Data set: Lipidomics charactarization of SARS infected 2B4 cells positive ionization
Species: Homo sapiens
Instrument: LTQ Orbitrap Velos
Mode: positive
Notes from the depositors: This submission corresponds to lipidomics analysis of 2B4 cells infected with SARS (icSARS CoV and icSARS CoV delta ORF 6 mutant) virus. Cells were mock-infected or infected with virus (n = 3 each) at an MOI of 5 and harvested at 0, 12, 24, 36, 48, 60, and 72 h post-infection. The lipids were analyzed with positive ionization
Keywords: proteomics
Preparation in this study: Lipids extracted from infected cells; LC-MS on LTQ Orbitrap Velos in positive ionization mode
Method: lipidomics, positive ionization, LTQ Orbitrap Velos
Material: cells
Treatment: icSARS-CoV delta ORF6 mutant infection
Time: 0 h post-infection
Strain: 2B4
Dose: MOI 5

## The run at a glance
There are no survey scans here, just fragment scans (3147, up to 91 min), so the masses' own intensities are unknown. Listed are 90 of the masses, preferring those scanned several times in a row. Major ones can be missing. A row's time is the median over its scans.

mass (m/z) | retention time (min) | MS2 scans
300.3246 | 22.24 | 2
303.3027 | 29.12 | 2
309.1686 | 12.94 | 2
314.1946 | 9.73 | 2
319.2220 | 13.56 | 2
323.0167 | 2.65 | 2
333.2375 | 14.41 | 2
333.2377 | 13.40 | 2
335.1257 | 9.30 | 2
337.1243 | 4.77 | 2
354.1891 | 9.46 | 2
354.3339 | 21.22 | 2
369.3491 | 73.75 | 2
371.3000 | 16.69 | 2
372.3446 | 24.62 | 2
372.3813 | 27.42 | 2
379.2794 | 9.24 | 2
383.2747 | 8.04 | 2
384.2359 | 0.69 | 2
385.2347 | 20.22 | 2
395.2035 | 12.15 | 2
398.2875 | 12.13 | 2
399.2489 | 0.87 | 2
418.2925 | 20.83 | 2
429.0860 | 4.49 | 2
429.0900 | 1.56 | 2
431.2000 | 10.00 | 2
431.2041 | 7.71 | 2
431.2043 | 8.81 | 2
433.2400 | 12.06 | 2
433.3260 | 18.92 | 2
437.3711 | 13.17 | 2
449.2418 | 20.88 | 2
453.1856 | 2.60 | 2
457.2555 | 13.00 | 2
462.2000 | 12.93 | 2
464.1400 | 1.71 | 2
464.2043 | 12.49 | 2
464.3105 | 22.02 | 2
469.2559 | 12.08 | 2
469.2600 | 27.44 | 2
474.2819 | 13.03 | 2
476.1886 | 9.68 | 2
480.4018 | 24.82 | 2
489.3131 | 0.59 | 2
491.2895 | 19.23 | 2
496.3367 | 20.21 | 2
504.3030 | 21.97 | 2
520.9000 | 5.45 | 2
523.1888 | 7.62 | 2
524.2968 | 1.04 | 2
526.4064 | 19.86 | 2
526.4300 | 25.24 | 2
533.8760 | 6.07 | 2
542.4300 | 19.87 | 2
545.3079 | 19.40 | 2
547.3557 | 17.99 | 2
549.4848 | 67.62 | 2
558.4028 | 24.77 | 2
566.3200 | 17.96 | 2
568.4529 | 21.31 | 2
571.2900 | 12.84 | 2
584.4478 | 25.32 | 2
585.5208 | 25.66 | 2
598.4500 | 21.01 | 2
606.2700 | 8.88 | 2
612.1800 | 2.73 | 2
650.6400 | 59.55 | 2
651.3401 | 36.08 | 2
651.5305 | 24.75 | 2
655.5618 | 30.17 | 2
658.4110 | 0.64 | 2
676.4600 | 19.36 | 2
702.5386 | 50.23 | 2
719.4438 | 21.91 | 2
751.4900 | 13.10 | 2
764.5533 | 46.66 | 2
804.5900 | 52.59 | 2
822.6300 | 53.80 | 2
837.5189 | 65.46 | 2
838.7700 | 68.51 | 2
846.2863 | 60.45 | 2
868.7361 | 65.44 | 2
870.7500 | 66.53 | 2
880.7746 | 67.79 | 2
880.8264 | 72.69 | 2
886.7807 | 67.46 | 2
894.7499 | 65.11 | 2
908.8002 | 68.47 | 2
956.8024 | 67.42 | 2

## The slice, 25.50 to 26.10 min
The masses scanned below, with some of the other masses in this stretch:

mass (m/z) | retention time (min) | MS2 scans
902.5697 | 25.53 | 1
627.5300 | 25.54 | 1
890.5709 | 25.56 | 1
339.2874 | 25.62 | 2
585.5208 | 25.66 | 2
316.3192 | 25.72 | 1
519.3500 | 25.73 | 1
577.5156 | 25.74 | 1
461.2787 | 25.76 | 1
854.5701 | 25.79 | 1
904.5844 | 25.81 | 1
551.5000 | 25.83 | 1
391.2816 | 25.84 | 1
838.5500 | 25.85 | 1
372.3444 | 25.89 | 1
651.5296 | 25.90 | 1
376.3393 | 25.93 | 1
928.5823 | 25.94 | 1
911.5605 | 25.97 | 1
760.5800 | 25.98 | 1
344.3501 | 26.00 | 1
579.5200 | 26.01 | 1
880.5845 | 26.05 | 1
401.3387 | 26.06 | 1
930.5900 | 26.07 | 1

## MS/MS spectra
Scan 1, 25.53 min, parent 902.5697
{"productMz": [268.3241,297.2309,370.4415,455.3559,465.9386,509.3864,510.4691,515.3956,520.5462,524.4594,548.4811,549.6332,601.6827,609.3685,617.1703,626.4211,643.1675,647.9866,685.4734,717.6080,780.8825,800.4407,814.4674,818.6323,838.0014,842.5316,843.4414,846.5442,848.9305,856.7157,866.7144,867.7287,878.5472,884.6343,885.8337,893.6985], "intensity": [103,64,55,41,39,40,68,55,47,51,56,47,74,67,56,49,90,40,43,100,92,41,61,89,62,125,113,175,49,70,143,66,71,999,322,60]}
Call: Best ion formula, uncertain: C47H85NO13P+. This scan alone may not settle the call. Some main peaks are unassigned, so the spectrum may be mixed.

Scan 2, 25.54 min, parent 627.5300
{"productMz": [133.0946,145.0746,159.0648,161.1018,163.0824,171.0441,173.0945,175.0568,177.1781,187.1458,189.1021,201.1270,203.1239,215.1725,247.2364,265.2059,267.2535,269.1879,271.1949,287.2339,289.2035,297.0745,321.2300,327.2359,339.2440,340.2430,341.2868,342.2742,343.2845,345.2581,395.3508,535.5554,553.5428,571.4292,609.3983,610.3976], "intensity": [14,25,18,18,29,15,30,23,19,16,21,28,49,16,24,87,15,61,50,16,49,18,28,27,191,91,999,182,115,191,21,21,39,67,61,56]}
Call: Ion formula C41H71O4+; adduct and structure open. This scan alone may not settle the call.

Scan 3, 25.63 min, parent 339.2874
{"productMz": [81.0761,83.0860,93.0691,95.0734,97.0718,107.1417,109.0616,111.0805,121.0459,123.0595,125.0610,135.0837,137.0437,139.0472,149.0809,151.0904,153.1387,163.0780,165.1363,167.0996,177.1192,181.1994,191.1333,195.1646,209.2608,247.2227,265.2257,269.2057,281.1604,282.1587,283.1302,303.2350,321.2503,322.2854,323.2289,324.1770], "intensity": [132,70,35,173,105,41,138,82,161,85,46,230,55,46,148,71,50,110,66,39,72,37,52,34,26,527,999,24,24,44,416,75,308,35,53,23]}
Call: Best ion formula, uncertain: C21H39O3+. This scan alone may not settle the call. Some main peaks are unassigned, so the spectrum may be mixed.

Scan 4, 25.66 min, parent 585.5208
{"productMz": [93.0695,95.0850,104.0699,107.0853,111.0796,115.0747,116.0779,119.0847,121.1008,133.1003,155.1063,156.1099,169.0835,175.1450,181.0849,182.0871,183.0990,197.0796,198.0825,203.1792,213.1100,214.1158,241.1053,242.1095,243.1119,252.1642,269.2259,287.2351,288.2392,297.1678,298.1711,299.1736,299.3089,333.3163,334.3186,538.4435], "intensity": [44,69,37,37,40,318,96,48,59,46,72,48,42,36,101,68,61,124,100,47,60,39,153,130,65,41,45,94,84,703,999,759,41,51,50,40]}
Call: Best ion formula, uncertain: C39H69O3+. This ion alone may not settle the call. Some main peaks are unassigned, so the spectrum may be mixed.

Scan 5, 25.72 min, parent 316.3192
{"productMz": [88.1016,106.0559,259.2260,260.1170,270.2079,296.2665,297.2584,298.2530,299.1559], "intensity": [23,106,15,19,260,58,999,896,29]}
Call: Ion formula C19H42NO2+; adduct and structure open. This scan alone may not settle the call.

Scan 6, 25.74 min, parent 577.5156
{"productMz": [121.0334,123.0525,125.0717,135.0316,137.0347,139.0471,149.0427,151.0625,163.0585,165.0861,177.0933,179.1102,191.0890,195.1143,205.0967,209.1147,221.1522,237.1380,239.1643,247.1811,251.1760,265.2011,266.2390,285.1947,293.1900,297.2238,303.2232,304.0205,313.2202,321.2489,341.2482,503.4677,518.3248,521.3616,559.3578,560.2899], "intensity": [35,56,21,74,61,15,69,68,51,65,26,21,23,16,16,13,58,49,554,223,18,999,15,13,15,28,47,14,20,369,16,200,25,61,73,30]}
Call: Ion formula C37H69O4+; adduct and structure open. This scan alone may not settle the call.

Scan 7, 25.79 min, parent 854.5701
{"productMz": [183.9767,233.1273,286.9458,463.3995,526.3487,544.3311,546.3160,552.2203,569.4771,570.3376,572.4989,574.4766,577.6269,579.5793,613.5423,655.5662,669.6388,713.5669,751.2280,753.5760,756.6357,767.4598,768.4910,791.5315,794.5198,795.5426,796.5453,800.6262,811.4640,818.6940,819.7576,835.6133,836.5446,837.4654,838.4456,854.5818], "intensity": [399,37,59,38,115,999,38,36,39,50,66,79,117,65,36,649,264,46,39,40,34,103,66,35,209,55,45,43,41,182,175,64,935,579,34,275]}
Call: Best ion formula, uncertain: C43H85NO13P+. This scan alone may not settle the call.

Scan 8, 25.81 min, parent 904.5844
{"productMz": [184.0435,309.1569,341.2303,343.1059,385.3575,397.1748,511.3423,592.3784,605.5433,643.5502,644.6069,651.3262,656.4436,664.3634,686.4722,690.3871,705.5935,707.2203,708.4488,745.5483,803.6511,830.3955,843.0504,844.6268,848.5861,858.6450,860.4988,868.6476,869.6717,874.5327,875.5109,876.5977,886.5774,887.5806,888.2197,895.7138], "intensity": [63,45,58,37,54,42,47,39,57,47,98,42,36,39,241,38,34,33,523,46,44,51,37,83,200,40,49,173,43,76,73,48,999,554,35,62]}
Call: Best ion formula, uncertain: C47H87NO13P+. This scan alone may not settle the call. (p = 0.73).
Assigned peaks: 887.5806 C47H86NO12P+• | 886.5774 C47H85NO12P+ | 745.5483 C45H78O6P+ | 686.4722 C37H69NO8P+ | 397.1748 C20H30O6P+ | 341.2303 C19H33O5+ | 184.0435 C4H10NO7+

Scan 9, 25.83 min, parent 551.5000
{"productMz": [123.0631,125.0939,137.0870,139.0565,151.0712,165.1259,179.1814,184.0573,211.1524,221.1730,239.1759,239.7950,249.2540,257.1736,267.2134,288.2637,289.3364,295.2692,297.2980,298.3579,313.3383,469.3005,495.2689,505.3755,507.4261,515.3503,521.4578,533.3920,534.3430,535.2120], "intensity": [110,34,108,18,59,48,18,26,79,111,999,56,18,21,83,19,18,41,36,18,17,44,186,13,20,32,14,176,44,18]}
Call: Ion formula C35H67O4+; adduct and structure open. This scan alone may not settle the call.

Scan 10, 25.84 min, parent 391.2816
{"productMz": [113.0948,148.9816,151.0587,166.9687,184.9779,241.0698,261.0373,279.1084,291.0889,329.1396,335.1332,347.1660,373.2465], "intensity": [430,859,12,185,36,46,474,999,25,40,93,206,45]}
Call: Best ion formula, uncertain: C24H39O4+. Some main peaks are unassigned, so the spectrum may be mixed.

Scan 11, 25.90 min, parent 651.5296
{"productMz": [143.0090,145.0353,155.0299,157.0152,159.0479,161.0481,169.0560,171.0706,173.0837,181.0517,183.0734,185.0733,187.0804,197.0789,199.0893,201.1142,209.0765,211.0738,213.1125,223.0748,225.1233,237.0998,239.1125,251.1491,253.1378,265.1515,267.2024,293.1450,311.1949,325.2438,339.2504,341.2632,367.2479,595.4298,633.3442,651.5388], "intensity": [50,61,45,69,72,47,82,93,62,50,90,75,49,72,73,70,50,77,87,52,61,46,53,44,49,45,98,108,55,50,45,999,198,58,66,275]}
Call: Best ion formula, uncertain: C43H71O4+. This scan alone may not settle the call. Some main peaks are unassigned, so the spectrum may be mixed.

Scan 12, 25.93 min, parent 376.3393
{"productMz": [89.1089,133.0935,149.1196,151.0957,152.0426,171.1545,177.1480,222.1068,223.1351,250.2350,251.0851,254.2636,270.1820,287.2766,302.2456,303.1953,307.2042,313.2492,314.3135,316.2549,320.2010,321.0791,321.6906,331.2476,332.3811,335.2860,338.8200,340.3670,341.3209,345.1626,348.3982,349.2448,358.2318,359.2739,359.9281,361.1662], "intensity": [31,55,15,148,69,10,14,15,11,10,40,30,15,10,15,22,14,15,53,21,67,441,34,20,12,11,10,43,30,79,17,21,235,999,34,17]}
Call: Best ion formula, uncertain: C21H46NO4+. This scan alone may not settle the call. Some main peaks are unassigned, so the spectrum may be mixed.

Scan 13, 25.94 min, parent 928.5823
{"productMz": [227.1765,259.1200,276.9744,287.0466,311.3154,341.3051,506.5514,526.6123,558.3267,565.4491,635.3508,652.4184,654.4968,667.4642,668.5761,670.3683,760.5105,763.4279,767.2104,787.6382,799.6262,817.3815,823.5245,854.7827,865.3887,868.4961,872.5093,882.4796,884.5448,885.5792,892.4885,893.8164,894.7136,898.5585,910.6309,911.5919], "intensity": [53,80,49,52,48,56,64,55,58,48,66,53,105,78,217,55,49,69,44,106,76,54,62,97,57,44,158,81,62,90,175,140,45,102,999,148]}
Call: Best ion formula, uncertain: C49H87NO13P+. This scan alone may not settle the call.

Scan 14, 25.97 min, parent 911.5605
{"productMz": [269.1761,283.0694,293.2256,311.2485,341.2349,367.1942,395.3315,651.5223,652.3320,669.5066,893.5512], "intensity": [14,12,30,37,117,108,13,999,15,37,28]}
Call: Probably PI 40:6, C49H83O13P, as [M+H]+. (p = 0.82).
Assigned peaks: 367.1942 C16H31O9+

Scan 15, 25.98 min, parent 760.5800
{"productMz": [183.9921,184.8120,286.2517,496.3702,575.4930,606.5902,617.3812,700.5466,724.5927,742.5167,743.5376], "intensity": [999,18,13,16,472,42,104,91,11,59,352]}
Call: Best ion formula, uncertain: C42H83NO8P+. This scan alone may not settle the call.

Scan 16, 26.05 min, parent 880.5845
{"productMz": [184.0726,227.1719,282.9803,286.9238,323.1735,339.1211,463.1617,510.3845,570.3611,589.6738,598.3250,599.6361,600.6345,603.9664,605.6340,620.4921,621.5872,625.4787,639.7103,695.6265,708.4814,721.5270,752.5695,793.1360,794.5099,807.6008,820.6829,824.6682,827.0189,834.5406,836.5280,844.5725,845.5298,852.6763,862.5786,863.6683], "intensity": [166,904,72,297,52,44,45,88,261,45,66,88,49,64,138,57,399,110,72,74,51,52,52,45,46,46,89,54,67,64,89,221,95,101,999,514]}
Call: Best ion formula, uncertain: C45H87NO13P+. This scan alone may not settle the call.

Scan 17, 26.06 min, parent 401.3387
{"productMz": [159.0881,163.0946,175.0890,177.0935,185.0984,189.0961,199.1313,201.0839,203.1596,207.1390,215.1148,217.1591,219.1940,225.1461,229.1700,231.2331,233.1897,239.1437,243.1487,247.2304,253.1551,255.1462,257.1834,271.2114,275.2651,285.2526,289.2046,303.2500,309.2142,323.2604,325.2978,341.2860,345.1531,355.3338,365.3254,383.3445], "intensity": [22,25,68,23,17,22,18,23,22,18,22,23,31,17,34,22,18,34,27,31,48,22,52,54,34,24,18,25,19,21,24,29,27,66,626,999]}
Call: Ion formula C27H45O2+; adduct and structure open. This scan alone may not settle the call. Some main peaks are unassigned, so the spectrum may be mixed.

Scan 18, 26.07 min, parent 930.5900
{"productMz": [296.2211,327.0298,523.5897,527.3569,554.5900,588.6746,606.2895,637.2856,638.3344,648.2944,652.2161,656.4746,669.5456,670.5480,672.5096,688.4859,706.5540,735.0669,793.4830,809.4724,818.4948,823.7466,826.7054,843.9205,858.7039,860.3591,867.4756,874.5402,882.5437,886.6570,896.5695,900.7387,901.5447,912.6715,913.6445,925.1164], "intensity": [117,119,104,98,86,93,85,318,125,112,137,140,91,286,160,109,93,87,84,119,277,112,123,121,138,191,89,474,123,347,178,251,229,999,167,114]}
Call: Best ion formula, uncertain: C49H87NO13P+. What was isolated is the M+2 isotope of that ion.

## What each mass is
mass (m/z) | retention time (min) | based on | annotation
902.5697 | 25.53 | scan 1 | tentatively C47H85NO13P+ (the spectrum may be mixed)
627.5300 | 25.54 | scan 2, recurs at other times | probably C41H71O4+ (perhaps background, or a peak's tail)
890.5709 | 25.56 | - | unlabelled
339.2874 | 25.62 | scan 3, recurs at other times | tentatively C21H39O3+ (the spectrum may be mixed) (perhaps background, or a peak's tail)
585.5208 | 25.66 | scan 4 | tentatively C39H69O3+ (the spectrum may be mixed)
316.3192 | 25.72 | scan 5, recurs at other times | probably C19H42NO2+ (perhaps background, or a peak's tail)
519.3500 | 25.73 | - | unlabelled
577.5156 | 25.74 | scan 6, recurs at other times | probably C37H69O4+ (perhaps background, or a peak's tail)
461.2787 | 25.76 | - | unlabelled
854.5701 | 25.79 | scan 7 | tentatively C43H85NO13P+
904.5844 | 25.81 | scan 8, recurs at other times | tentatively C47H87NO13P+ (perhaps background, or a peak's tail)
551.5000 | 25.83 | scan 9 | probably C35H67O4+
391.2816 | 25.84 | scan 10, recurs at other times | tentatively C24H39O4+ (the spectrum may be mixed) (perhaps background, or a peak's tail)
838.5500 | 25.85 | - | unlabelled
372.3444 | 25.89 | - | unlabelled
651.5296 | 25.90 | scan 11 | tentatively C43H71O4+ (the spectrum may be mixed)
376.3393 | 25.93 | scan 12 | tentatively C21H46NO4+ (the spectrum may be mixed)
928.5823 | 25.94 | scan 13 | tentatively C49H87NO13P+
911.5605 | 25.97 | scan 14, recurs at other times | likely PI 40:6, C49H83O13P [M+H]+ (perhaps background, or a peak's tail)
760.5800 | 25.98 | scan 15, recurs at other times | tentatively C42H83NO8P+ (perhaps background, or a peak's tail)
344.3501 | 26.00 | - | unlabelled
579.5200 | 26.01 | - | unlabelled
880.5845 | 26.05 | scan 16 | tentatively C45H87NO13P+
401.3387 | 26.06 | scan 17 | probably C27H45O2+ (the spectrum may be mixed)
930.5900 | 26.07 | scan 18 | perhaps an isotope peak of C49H87NO13P+